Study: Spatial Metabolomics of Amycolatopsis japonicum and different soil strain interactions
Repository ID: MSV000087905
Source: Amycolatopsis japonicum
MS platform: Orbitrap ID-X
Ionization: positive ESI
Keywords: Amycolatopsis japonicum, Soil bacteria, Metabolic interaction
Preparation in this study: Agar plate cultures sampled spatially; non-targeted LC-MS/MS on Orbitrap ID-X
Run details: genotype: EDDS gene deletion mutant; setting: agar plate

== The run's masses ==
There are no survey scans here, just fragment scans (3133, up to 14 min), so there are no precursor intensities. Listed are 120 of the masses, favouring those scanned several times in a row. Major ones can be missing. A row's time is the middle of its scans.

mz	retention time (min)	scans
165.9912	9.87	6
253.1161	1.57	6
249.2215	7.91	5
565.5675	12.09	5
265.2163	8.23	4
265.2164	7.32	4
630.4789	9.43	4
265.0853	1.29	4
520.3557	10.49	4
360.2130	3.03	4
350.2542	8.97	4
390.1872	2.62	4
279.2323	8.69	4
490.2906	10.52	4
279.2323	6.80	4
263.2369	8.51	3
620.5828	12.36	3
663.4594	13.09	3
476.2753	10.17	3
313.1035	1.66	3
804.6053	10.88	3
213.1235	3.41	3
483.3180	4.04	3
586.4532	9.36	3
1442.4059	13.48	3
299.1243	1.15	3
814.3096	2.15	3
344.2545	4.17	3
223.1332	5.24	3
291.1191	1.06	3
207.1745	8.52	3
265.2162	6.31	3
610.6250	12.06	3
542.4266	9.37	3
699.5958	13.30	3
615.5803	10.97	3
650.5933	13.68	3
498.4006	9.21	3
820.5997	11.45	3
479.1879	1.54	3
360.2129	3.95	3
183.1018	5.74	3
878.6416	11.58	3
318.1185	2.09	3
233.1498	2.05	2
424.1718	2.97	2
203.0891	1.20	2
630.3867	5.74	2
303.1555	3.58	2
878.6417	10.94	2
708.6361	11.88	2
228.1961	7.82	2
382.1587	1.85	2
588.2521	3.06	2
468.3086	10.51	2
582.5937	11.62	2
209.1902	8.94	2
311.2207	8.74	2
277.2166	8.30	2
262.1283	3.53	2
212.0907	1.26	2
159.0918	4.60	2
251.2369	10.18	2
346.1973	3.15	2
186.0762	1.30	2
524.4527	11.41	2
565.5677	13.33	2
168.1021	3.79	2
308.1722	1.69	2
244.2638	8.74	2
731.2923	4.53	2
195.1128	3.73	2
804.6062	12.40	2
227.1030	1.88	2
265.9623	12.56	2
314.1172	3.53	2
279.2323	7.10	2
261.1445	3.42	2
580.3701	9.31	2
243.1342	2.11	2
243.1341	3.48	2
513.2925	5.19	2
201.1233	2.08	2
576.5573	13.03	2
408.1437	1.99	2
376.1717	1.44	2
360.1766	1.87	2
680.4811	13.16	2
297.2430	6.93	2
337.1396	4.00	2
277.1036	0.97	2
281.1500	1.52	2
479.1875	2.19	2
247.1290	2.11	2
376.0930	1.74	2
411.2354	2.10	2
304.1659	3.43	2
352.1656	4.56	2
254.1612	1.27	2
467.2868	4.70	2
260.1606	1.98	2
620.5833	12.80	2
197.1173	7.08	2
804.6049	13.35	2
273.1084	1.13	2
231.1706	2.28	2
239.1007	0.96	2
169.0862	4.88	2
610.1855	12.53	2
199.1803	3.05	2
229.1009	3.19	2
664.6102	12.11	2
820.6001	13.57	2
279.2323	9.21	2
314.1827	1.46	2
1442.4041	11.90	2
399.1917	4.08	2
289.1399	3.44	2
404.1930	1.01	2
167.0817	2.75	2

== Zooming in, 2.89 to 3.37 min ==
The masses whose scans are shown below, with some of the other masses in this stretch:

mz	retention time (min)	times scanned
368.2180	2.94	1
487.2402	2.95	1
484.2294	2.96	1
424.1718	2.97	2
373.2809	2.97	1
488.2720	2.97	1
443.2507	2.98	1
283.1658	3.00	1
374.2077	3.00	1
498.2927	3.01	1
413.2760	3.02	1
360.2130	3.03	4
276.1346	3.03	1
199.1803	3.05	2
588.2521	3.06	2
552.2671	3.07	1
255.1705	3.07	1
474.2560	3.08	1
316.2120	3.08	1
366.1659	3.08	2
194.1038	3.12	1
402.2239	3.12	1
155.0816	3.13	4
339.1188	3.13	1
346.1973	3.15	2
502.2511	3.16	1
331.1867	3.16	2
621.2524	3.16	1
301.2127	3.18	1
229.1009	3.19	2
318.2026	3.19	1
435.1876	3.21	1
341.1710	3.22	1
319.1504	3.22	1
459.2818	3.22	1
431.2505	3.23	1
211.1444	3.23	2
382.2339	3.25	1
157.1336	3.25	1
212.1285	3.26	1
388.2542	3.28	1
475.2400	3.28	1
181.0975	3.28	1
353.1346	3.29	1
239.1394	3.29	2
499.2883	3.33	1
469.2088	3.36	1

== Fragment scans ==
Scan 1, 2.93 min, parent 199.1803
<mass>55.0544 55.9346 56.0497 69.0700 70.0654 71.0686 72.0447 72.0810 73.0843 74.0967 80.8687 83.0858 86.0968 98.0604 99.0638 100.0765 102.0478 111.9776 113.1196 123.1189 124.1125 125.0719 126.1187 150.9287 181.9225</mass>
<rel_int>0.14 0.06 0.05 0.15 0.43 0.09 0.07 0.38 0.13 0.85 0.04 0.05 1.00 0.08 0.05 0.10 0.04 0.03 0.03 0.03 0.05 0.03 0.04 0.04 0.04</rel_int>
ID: The ion is C11H23N2O+.
Fragment ions: m/z 55.0544 C4H7+ (C7H16N2O lost) | m/z 56.0497 C3H6N+ (C8H17NO lost) | m/z 69.0700 C5H9+ (C6H14N2O lost) | m/z 70.0654 C4H8N+ (C7H15NO lost) | m/z 72.0447 C3H6NO+ (C8H17N lost) | m/z 72.0810 C4H10N+ (C7H13NO lost) | m/z 74.0967 C4H12N+ (C7H11NO lost) | m/z 83.0858 C6H11+ (C5H12N2O lost) | m/z 86.0968 C5H12N+ (C6H11NO lost) | m/z 98.0604 C5H8NO+ (C6H15N lost) | m/z 100.0765 C5H10NO+ (C6H13N lost) | m/z 124.1125 C8H14N+ (C3H9NO lost)

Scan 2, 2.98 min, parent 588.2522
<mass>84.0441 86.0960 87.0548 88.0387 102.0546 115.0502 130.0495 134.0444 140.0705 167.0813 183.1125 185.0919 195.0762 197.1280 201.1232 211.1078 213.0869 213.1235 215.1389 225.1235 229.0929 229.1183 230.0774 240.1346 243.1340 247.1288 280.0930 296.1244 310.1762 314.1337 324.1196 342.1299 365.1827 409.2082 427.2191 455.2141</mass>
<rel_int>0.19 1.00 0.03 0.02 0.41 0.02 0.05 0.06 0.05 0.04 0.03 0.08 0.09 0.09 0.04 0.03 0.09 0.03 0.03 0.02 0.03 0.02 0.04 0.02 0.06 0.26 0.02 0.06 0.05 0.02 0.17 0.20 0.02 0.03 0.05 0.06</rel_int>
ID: Ion C24H38N5O12+, likely [M+H]+ of C24H37N5O12; structure open. Likely class: Polypeptides.
Fragment ions: m/z 84.0441 C4H6NO+ | m/z 86.0960 C5H12N+ | m/z 102.0546 C4H8NO2+ | m/z 130.0495 C5H8NO3+ | m/z 134.0444 C4H8NO4+ | m/z 140.0705 C7H10NO2+ | m/z 167.0813 C8H11N2O2+ | m/z 185.0919 C8H13N2O3+ | m/z 195.0762 C9H11N2O3+ | m/z 197.1280 C10H17N2O2+ | m/z 213.0869 C9H13N2O4+ | m/z 243.1340 C11H19N2O4+ | m/z 247.1288 C10H19N2O5+ | m/z 296.1244 C13H18N3O5+ | m/z 310.1762 C15H24N3O4+ | m/z 324.1196 C14H18N3O6+ | m/z 342.1299 C14H20N3O7+ | m/z 427.2191 C19H31N4O7+ (C5H7NO5 lost) | m/z 455.2141 C20H31N4O8+ (C4H7NO4 lost)

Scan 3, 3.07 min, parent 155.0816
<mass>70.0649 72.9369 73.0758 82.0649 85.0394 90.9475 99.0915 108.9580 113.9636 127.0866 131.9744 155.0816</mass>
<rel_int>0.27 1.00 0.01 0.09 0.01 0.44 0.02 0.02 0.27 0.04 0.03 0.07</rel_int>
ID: Best ion formula, uncertain: C7H11N2O2+. Much of the strong signal is not assigned to this ion.

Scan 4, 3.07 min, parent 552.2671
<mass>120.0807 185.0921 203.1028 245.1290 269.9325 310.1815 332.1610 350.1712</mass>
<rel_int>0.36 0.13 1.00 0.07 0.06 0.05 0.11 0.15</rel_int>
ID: Ion C25H38N5O9+, likely [M+H]+ of C25H37N5O9; structure open. Likely class: Polypeptides.
Fragment ions: m/z 120.0807 C8H10N+ | m/z 185.0921 C8H13N2O3+ | m/z 203.1028 C8H15N2O4+ | m/z 245.1290 C14H17N2O2+ | m/z 332.1610 C17H22N3O4+ | m/z 350.1712 C17H24N3O5+

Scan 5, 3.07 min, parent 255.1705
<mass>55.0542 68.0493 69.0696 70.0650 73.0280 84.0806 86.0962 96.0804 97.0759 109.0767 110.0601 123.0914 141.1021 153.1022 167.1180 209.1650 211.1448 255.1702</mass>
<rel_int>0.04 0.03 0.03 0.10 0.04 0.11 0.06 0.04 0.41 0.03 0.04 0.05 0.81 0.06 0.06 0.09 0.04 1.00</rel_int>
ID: Best ion formula, uncertain: C13H23N2O3+.
Fragment ions: m/z 55.0542 C4H7+ | m/z 68.0493 C4H6N+ (C9H17NO3 lost) | m/z 70.0650 C4H8N+ (C9H15NO3 lost) | m/z 73.0280 C3H5O2+ (C10H18N2O lost) | m/z 84.0806 C5H10N+ (C8H13NO3 lost) | m/z 86.0962 C5H12N+ (C8H11NO3 lost) | m/z 96.0804 C6H10N+ (C7H13NO3 lost) | m/z 97.0759 C5H9N2+ (C8H14O3 lost) | m/z 110.0601 C6H8NO+ (C7H15NO2 lost) | m/z 123.0914 C7H11N2+ (C6H12O3 lost) | m/z 141.1021 C7H13N2O+ (C6H10O2 lost) | m/z 153.1022 C8H13N2O+ (C5H10O2 lost) | m/z 167.1180 C9H15N2O+ (C4H8O2 lost) | m/z 209.1650 C12H21N2O+ (CH2O2 lost) | m/z 211.1448 C11H19N2O2+ (C2H4O lost) | m/z 255.1702 C13H23N2O3+ (precursor)

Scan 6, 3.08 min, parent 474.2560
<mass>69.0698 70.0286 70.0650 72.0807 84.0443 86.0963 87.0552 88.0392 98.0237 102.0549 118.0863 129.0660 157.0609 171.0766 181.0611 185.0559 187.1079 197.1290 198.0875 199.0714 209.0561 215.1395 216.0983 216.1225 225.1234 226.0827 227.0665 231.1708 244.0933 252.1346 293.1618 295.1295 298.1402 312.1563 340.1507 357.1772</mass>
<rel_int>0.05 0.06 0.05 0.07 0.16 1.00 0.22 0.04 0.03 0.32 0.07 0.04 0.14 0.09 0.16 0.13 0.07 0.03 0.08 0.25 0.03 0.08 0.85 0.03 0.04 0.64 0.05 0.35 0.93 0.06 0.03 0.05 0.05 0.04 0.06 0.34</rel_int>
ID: Ion C20H36N5O8+, likely [M+H]+ of C20H35N5O8; structure open. Likely class: Polypeptides.
Fragment ions: m/z 69.0698 C5H9+ | m/z 70.0286 C3H4NO+ | m/z 70.0650 C4H8N+ | m/z 72.0807 C4H10N+ | m/z 84.0443 C4H6NO+ | m/z 86.0963 C5H12N+ | m/z 87.0552 C3H7N2O+ | m/z 88.0392 C3H6NO2+ | m/z 102.0549 C4H8NO2+ | m/z 118.0863 C5H12NO2+ | m/z 129.0660 C5H9N2O2+ | m/z 157.0609 C6H9N2O3+ | m/z 171.0766 C7H11N2O3+ | m/z 181.0611 C8H9N2O3+ | m/z 185.0559 C7H9N2O4+ | m/z 187.1079 C8H15N2O3+ | m/z 198.0875 C8H12N3O3+ | m/z 199.0714 C8H11N2O4+ | m/z 215.1395 C10H19N2O3+ | m/z 216.0983 C8H14N3O4+ | m/z 226.0827 C9H12N3O4+ | m/z 227.0665 C9H11N2O5+ | m/z 231.1708 C11H23N2O3+ | m/z 244.0933 C9H14N3O5+ | m/z 252.1346 C12H18N3O3+ | m/z 295.1295 C14H19N2O5+ (C6H17N3O3 lost) | m/z 298.1402 C13H20N3O5+ (C7H16N2O3 lost) | m/z 340.1507 C15H22N3O6+ (C5H14N2O2 lost) | m/z 357.1772 C15H25N4O6+ (C5H11NO2 lost)
Possible structures for C20H35N5O8 [M+H]+ (probability): CC(C)CC(NC(=O)C(CCC(=O)O)NC(=O)C(N)CC(N)=O)C(=O)NC(C(=O)O)C(C)C (in silico), p=0.10 | CCC(C)C(NC(=O)C(CCC(=O)O)NC(=O)C(N)CC(N)=O)C(=O)NC(C(=O)O)C(C)C (in silico), p=0.03 | other, p=0.87

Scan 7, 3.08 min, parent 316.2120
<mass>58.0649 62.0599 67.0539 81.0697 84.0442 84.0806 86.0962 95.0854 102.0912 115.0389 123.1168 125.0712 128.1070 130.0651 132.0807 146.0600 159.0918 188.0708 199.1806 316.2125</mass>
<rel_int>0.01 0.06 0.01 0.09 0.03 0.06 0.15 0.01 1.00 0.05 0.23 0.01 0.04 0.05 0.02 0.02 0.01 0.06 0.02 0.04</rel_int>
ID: Ion C16H30NO5+, likely [M+H]+ of C16H29NO5; structure open. Likely class: Fatty Acyls.
Fragment ions: m/z 62.0599 C2H8NO+ | m/z 81.0697 C6H9+ | m/z 84.0806 C5H10N+ | m/z 86.0962 C5H12N+ | m/z 102.0912 C5H12NO+ | m/z 115.0389 C5H7O3+ | m/z 123.1168 C9H15+ (C7H15NO5 lost) | m/z 128.1070 C7H14NO+ (C9H16O4 lost) | m/z 130.0651 C9H8N+ | m/z 316.2125 C16H30NO5+ (precursor)
Possible structures for C16H29NO5 [M+H]+ (probability): COC(=O)CCC(=O)OCCN1C(C)(C)CC(O)CC1(C)C, p=0.10 | CC1(C)CC(OC(=O)CCCC(=O)O)CC(C)(C)N1CCO (in silico), p=0.04 | COC(=O)CCC(=O)OC1CC(C)(C)N(CCO)C(C)(C)C1 (in silico), p=0.04 | other, p=0.82

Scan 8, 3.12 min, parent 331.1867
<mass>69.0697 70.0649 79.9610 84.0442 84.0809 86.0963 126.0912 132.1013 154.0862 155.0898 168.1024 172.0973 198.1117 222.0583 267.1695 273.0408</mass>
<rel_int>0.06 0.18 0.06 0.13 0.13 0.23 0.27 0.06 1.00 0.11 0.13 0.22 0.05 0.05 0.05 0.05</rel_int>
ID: Ion C15H27N2O6+, likely [M+H]+ of C15H26N2O6; structure open. Likely class: Carboxylic acids and derivatives.
Fragment ions: m/z 69.0697 C5H9+ | m/z 70.0649 C4H8N+ | m/z 84.0442 C4H6NO+ | m/z 84.0809 C5H10N+ | m/z 86.0963 C5H12N+ | m/z 126.0912 C7H12NO+ | m/z 132.1013 C6H14NO2+ (C9H13NO4 lost) | m/z 154.0862 C8H12NO2+ (C7H15NO4 lost) | m/z 168.1024 C9H14NO2+ (C6H13NO4 lost) | m/z 172.0973 C8H14NO3+ (C7H13NO3 lost) | m/z 198.1117 C10H16NO3+ (C5H11NO3 lost) | m/z 267.1695 C14H23N2O3+ (CH2O2 + H2O lost)

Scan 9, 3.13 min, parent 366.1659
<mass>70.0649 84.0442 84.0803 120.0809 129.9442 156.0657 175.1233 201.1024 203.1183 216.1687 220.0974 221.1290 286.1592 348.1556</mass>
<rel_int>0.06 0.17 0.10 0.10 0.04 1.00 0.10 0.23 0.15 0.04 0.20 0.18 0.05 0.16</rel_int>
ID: Ion C17H24N3O6+, likely [M+H]+ of C17H23N3O6; structure open. This scan alone may not settle the call.
Fragment ions: m/z 70.0649 C4H8N+ | m/z 84.0442 C4H6NO+ | m/z 84.0803 C5H10N+ | m/z 120.0809 C8H10N+ | m/z 156.0657 C7H10NO3+ | m/z 175.1233 C11H15N2+ (C6H9NO6 lost) | m/z 201.1024 C12H13N2O+ (C5H11NO5 lost) | m/z 203.1183 C12H15N2O+ (C5H9NO5 lost) | m/z 220.0974 C12H14NO3+ (C5H10N2O3 lost) | m/z 221.1290 C12H17N2O2+ (C5H7NO4 lost) | m/z 348.1556 C17H22N3O5+ (H2O lost)
Possible structures for C17H23N3O6 [M+H]+ (probability): CC(N)C(=O)NC(CCC(=O)NC(Cc1ccccc1)C(=O)O)C(=O)O (in silico), p=0.16 | other, p=0.84

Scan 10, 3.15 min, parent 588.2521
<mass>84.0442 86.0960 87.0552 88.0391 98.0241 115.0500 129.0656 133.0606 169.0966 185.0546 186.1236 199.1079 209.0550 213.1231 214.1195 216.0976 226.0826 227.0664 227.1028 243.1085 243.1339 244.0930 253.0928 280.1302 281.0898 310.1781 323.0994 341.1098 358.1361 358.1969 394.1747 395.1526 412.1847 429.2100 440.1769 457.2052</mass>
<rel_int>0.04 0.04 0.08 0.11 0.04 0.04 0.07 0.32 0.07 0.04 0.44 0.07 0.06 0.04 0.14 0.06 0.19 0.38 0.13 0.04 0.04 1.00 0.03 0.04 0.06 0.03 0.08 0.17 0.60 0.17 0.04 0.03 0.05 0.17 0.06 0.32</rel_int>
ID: Ion C24H38N5O12+, likely [M+H]+ of C24H37N5O12; structure open. This scan alone may not settle the call.
Fragment ions: m/z 84.0442 C4H6NO+ | m/z 87.0552 C3H7N2O+ | m/z 88.0391 C3H6NO2+ | m/z 129.0656 C5H9N2O2+ | m/z 133.0606 C4H9N2O3+ | m/z 169.0966 C8H13N2O2+ | m/z 186.1236 C8H16N3O2+ | m/z 199.1079 C9H15N2O3+ | m/z 209.0550 C9H9N2O4+ | m/z 213.1231 C10H17N2O3+ | m/z 216.0976 C8H14N3O4+ | m/z 226.0826 C9H12N3O4+ | m/z 227.0664 C9H11N2O5+ | m/z 227.1028 C10H15N2O4+ | m/z 243.1085 C9H15N4O4+ | m/z 244.0930 C9H14N3O5+ | m/z 341.1098 C13H17N4O7+ | m/z 358.1361 C13H20N5O7+ | m/z 358.1969 C16H28N3O6+ | m/z 412.1847 C22H26N3O5+

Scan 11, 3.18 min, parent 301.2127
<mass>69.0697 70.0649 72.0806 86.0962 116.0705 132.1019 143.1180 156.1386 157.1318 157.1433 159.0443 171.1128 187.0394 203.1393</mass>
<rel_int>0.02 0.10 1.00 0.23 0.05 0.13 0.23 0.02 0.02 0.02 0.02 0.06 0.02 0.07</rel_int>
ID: Ion C15H29N2O4+, likely [M+H]+ of C15H28N2O4; structure open.
Fragment ions: m/z 70.0649 C4H8N+ | m/z 72.0806 C4H10N+ | m/z 86.0962 C5H12N+ | m/z 116.0705 C5H10NO2+ (C10H19NO2 lost) | m/z 132.1019 C6H14NO2+ (C9H15NO2 lost) | m/z 143.1180 C7H15N2O+ (C8H14O3 lost) | m/z 171.1128 C8H15N2O2+ (C7H14O2 lost) | m/z 203.1393 C9H19N2O3+ (C6H10O lost)
Possible structures for C15H28N2O4 [M+H]+ (probability): CCCC(=O)NC(C(=O)NC(C(=O)O)C(C)C)C(C)CC, p=0.11 | CCCC(=O)NC(C(=O)NC(C(=O)O)C(C)CC)C(C)C, p=0.10 | other, p=0.79

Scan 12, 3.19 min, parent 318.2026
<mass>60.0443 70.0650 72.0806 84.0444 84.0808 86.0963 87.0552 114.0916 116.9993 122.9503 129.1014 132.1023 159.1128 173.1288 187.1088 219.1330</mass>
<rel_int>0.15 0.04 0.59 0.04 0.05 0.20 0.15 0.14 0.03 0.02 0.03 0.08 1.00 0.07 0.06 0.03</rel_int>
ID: Ion C14H28N3O5+, likely [M+H]+ of C14H27N3O5; structure open. Likely class: Carboxylic acids and derivatives.
Fragment ions: m/z 60.0443 C2H6NO+ | m/z 72.0806 C4H10N+ | m/z 84.0444 C4H6NO+ | m/z 84.0808 C5H10N+ | m/z 86.0963 C5H12N+ | m/z 87.0552 C3H7N2O+ | m/z 114.0916 C6H12NO+ | m/z 132.1023 C6H14NO2+ (C8H14N2O3 lost) | m/z 159.1128 C7H15N2O2+ (C7H13NO3 lost) | m/z 173.1288 C8H17N2O2+ (C6H11NO3 lost)
Possible structures for C14H27N3O5 [M+H]+ (probability): Ser-Val-Leu, CC(C)CC(NC(=O)C(NC(=O)C(N)CO)C(C)C)C(=O)O, p=0.15 | Ser-Val-Ile, CCC(C)C(NC(=O)C(NC(=O)C(N)CO)C(C)C)C(=O)O, p=0.12 | other, p=0.73

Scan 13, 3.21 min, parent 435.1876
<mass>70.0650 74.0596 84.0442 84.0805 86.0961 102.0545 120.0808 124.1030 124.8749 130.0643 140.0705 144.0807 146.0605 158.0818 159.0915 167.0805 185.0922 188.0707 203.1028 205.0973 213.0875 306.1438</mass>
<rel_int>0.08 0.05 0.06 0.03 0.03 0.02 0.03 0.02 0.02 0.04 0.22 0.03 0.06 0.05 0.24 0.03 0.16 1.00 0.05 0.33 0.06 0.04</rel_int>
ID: Ion C20H27N4O7+, likely [M+H]+ of C20H26N4O7; structure open.
Fragment ions: m/z 70.0650 C4H8N+ | m/z 74.0596 C3H8NO+ | m/z 84.0442 C4H6NO+ | m/z 130.0643 C9H8N+ | m/z 140.0705 C7H10NO2+ | m/z 146.0605 C9H8NO+ | m/z 158.0818 C7H12NO3+ | m/z 159.0915 C10H11N2+ | m/z 185.0922 C8H13N2O3+ | m/z 188.0707 C11H10NO2+ | m/z 203.1028 C8H15N2O4+ | m/z 205.0973 C11H13N2O2+ | m/z 213.0875 C9H13N2O4+
Possible structures for C20H26N4O7 [M+H]+ (probability): CC(O)C(NC(=O)C(N)CCC(=O)O)C(=O)NC(Cc1c[nH]c2ccccc12)C(=O)O, p=0.45 | other, p=0.55

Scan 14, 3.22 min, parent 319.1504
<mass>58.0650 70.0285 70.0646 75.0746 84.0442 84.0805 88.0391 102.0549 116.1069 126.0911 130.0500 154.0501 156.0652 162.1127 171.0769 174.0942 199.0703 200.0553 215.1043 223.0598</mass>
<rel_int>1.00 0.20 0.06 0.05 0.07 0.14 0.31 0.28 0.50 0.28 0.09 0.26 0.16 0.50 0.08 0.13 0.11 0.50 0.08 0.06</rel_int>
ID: Best ion formula, uncertain: C13H23N2O7+. Likely class: Carboxylic acids and derivatives.
Fragment ions: m/z 58.0650 C3H8N+ | m/z 70.0285 C3H4NO+ | m/z 70.0646 C4H8N+ | m/z 84.0442 C4H6NO+ | m/z 84.0805 C5H10N+ | m/z 88.0391 C3H6NO2+ | m/z 102.0549 C4H8NO2+ | m/z 116.1069 C6H14NO+ | m/z 126.0911 C7H12NO+ (C6H11NO6 lost) | m/z 130.0500 C5H8NO3+ (C8H15NO4 lost) | m/z 154.0501 C7H8NO3+ (C6H15NO4 lost) | m/z 156.0652 C7H10NO3+ (C6H13NO4 lost) | m/z 162.1127 C7H16NO3+ (C6H7NO4 lost) | m/z 171.0769 C7H11N2O3+ (C6H12O4 lost) | m/z 199.0703 C8H11N2O4+ (C5H12O3 lost) | m/z 200.0553 C8H10NO5+ (C5H13NO2 lost) | m/z 223.0598 C11H11O5+

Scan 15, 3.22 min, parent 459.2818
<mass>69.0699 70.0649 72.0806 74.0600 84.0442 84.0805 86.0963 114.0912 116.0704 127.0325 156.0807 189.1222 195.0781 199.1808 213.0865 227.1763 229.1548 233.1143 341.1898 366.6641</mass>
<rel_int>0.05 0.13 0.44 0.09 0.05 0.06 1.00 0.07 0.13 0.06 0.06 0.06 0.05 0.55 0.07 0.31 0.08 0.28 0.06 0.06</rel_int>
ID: Ion C21H39N4O7+, likely [M+H]+ of C21H38N4O7; structure open.
Fragment ions: m/z 69.0699 C5H9+ | m/z 70.0649 C4H8N+ | m/z 72.0806 C4H10N+ | m/z 74.0600 C3H8NO+ | m/z 84.0442 C4H6NO+ | m/z 84.0805 C5H10N+ | m/z 86.0963 C5H12N+ | m/z 114.0912 C6H12NO+ | m/z 116.0704 C5H10NO2+ | m/z 156.0807 C11H10N+ | m/z 189.1222 C8H17N2O3+ | m/z 199.1808 C11H23N2O+ | m/z 213.0865 C9H13N2O4+ | m/z 229.1548 C11H21N2O3+

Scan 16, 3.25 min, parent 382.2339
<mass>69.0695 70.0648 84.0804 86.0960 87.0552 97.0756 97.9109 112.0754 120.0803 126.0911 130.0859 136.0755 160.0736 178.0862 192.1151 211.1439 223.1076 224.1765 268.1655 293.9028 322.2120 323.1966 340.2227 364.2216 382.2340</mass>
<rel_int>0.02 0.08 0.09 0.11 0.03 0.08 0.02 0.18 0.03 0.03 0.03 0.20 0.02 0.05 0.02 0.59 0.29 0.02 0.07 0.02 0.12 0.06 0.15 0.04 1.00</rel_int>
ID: Best formula C19H31N3O5 as [M+H]+; not identified further.
Fragment ions: m/z 70.0648 C4H8N+ | m/z 84.0804 C5H10N+ | m/z 86.0960 C5H12N+ | m/z 87.0552 C3H7N2O+ | m/z 97.0756 C5H9N2+ | m/z 112.0754 C6H10NO+ | m/z 120.0803 C8H10N+ | m/z 126.0911 C7H12NO+ | m/z 130.0859 C6H12NO2+ | m/z 136.0755 C8H10NO+ | m/z 178.0862 C10H12NO2+ | m/z 211.1439 C11H19N2O2+ (C8H13NO3 lost) | m/z 223.1076 C11H15N2O3+ (C8H17NO2 lost) | m/z 268.1655 C13H22N3O3+ (C6H10O2 lost) | m/z 322.2120 C17H28N3O3+ (C2H4O2 lost) | m/z 323.1966 C17H27N2O4+ (C2H5NO lost) | m/z 340.2227 C17H30N3O4+ (C2H2O lost) | m/z 364.2216 C19H30N3O4+ (H2O lost) | m/z 382.2340 C19H32N3O5+ (precursor)

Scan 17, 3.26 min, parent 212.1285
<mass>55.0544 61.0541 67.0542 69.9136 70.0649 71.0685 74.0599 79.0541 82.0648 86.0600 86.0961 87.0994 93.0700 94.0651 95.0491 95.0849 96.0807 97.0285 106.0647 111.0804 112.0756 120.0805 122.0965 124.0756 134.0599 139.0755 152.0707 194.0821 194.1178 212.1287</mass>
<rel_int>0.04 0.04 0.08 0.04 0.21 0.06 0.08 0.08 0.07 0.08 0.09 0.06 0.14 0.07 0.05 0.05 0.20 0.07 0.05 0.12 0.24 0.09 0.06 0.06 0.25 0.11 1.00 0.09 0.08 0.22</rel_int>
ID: The ion is C11H18NO3+.
Fragment ions: m/z 55.0544 C4H7+ (C7H11NO3 lost) | m/z 67.0542 C5H7+ (C6H11NO3 lost) | m/z 70.0649 C4H8N+ (C7H10O3 lost) | m/z 74.0599 C3H8NO+ (C8H10O2 lost) | m/z 79.0541 C6H7+ (C5H11NO3 lost) | m/z 82.0648 C5H8N+ (C6H10O3 lost) | m/z 86.0600 C4H8NO+ (C7H10O2 lost) | m/z 86.0961 C5H12N+ (C6H6O3 lost) | m/z 93.0700 C7H9+ (C4H9NO3 lost) | m/z 94.0651 C6H8N+ (C5H10O3 lost) | m/z 95.0491 C6H7O+ (C5H11NO2 lost) | m/z 95.0849 C7H11+ (C4H7NO3 lost) | m/z 96.0807 C6H10N+ (C5H8O3 lost) | m/z 97.0285 C5H5O2+ (C6H13NO lost) | m/z 106.0647 C7H8N+ (C4H10O3 lost) | m/z 111.0804 C7H11O+ (C4H7NO2 lost) | m/z 112.0756 C6H10NO+ (C5H8O2 lost) | m/z 120.0805 C8H10N+ (C3H8O3 lost) | m/z 122.0965 C8H12N+ (C3H6O3 lost) | m/z 124.0756 C7H10NO+ (C4H8O2 lost) | m/z 134.0599 C8H8NO+ | m/z 139.0755 C8H11O2+ (C3H7NO lost) | m/z 152.0707 C8H10NO2+ (C3H8O lost) | m/z 194.1178 C11H16NO2+ (H2O lost) | m/z 212.1287 C11H18NO3+ (precursor)

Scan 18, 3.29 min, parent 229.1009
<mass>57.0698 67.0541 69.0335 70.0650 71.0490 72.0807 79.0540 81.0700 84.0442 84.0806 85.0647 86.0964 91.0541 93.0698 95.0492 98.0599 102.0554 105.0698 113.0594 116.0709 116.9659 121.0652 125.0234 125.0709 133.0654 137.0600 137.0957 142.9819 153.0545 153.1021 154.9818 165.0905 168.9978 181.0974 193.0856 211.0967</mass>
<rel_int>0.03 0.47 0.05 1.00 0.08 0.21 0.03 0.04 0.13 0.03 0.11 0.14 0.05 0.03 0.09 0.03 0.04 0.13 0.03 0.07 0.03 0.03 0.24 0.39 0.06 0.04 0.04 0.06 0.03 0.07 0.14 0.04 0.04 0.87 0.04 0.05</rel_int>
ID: Ion C10H17N2O2S+, likely [M+H]+ of C10H16N2O2S; structure open. Likely class: Carboxylic acids and derivatives.
Fragment ions: m/z 67.0541 C5H7+ (C5H10N2O2S lost) | m/z 69.0335 C4H5O+ (C6H12N2OS lost) | m/z 70.0650 C4H8N+ (C6H9NO2S lost) | m/z 71.0490 C4H7O+ (C6H10N2OS lost) | m/z 72.0807 C4H10N+ (C6H7NO2S lost) | m/z 81.0700 C6H9+ (C4H8N2O2S lost) | m/z 84.0442 C4H6NO+ (C6H11NOS lost) | m/z 85.0647 C5H9O+ (C5H8N2OS lost) | m/z 86.0964 C5H12N+ (C5H5NO2S lost) | m/z 91.0541 C7H7+ (C3H10N2O2S lost) | m/z 95.0492 C6H7O+ (C4H10N2OS lost) | m/z 105.0698 C8H9+ (C2H8N2O2S lost) | m/z 116.0709 C5H10NO2+ (C5H7NS lost) | m/z 125.0709 C6H9N2O+ (C4H8OS lost) | m/z 133.0654 C9H9O+ | m/z 137.0600 C8H9O2+ (C2H8N2S lost) | m/z 137.0957 C9H13O+ (CH4N2OS lost) | m/z 153.1021 C8H13N2O+ (C2H4OS lost) | m/z 165.0905 C10H13O2+ (H4N2S lost) | m/z 181.0974 C9H13N2O2+ (CH4S lost)
Possible structures for C10H16N2O2S [M+H]+ (probability): cyclo(methionylpropyl), CSCCC1NC(=O)C2CCCN2C1=O, p=0.13 | other, p=0.87

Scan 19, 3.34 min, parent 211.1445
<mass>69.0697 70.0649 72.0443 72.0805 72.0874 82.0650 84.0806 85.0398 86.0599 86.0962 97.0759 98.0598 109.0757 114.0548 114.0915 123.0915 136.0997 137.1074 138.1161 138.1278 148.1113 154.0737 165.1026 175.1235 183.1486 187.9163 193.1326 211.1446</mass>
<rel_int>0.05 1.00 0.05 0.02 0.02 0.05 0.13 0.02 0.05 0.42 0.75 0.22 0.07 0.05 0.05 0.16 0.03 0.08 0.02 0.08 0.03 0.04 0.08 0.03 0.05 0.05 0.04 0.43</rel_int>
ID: The ion is C11H19N2O2+.
Fragment ions: m/z 69.0697 C5H9+ (C6H10N2O2 lost) | m/z 70.0649 C4H8N+ (C7H11NO2 lost) | m/z 72.0443 C3H6NO+ (C8H13NO lost) | m/z 82.0650 C5H8N+ (C6H11NO2 lost) | m/z 84.0806 C5H10N+ (C6H9NO2 lost) | m/z 86.0599 C4H8NO+ (C7H11NO lost) | m/z 86.0962 C5H12N+ (C6H7NO2 lost) | m/z 97.0759 C5H9N2+ (C6H10O2 lost) | m/z 98.0598 C5H8NO+ (C6H11NO lost) | m/z 109.0757 C6H9N2+ (C5H10O2 lost) | m/z 114.0548 C5H8NO2+ (C6H11N lost) | m/z 114.0915 C6H12NO+ (C5H7NO lost) | m/z 123.0915 C7H11N2+ (C4H8O2 lost) | m/z 137.1074 C8H13N2+ (C3H6O2 lost) | m/z 138.1278 C9H16N+ (C2H3NO2 lost) | m/z 165.1026 C9H13N2O+ (C2H6O lost) | m/z 183.1486 C10H19N2O+ (CO lost) | m/z 211.1446 C11H19N2O2+ (precursor)

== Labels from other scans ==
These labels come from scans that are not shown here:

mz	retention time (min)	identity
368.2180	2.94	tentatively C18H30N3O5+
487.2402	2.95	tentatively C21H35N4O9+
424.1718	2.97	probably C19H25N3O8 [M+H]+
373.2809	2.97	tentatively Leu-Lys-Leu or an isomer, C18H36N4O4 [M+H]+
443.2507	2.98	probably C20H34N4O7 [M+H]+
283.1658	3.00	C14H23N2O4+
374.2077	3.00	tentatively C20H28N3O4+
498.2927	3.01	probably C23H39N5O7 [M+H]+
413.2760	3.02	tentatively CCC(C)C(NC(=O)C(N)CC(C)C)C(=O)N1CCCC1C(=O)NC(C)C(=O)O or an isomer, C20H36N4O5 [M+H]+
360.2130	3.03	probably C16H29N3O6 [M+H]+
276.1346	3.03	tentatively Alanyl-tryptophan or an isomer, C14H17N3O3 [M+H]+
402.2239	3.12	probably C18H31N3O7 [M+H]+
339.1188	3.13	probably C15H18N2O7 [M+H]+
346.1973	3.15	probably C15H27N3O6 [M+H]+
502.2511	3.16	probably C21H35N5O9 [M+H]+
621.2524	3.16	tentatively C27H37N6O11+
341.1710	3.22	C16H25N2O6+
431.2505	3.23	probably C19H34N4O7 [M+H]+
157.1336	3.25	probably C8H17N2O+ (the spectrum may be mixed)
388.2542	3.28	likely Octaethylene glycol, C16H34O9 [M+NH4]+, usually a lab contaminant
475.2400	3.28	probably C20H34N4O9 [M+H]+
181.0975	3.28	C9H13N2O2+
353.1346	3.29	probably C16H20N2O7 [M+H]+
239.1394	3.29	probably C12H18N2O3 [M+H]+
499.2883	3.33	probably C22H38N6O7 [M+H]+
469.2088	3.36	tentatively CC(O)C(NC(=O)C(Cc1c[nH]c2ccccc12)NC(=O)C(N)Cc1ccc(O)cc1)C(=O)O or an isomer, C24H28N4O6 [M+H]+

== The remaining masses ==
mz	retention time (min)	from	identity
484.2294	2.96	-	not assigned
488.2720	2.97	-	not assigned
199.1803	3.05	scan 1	C11H23N2O+
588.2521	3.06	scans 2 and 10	probably C24H37N5O12 [M+H]+
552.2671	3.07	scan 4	probably C25H37N5O9 [M+H]+
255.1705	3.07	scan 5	tentatively C13H23N2O3+
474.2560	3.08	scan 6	probably C20H35N5O8 [M+H]+
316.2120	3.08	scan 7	probably C16H29NO5 [M+H]+
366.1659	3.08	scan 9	probably C17H23N3O6 [M+H]+
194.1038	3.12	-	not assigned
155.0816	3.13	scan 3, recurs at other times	tentatively C7H11N2O2+ (the spectrum may be mixed) (perhaps background, or a peak's tail)
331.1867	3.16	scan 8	probably C15H26N2O6 [M+H]+
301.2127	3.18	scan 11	probably C15H28N2O4 [M+H]+
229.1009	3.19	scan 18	probably C10H16N2O2S [M+H]+
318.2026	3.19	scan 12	probably C14H27N3O5 [M+H]+
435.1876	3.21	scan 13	probably C20H26N4O7 [M+H]+
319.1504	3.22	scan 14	tentatively C13H23N2O7+
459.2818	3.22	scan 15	probably C21H38N4O7 [M+H]+
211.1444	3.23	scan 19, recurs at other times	C11H19N2O2+ (perhaps background, or a peak's tail)
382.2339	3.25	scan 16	probably C19H31N3O5 [M+H]+
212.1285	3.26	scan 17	C11H18NO3+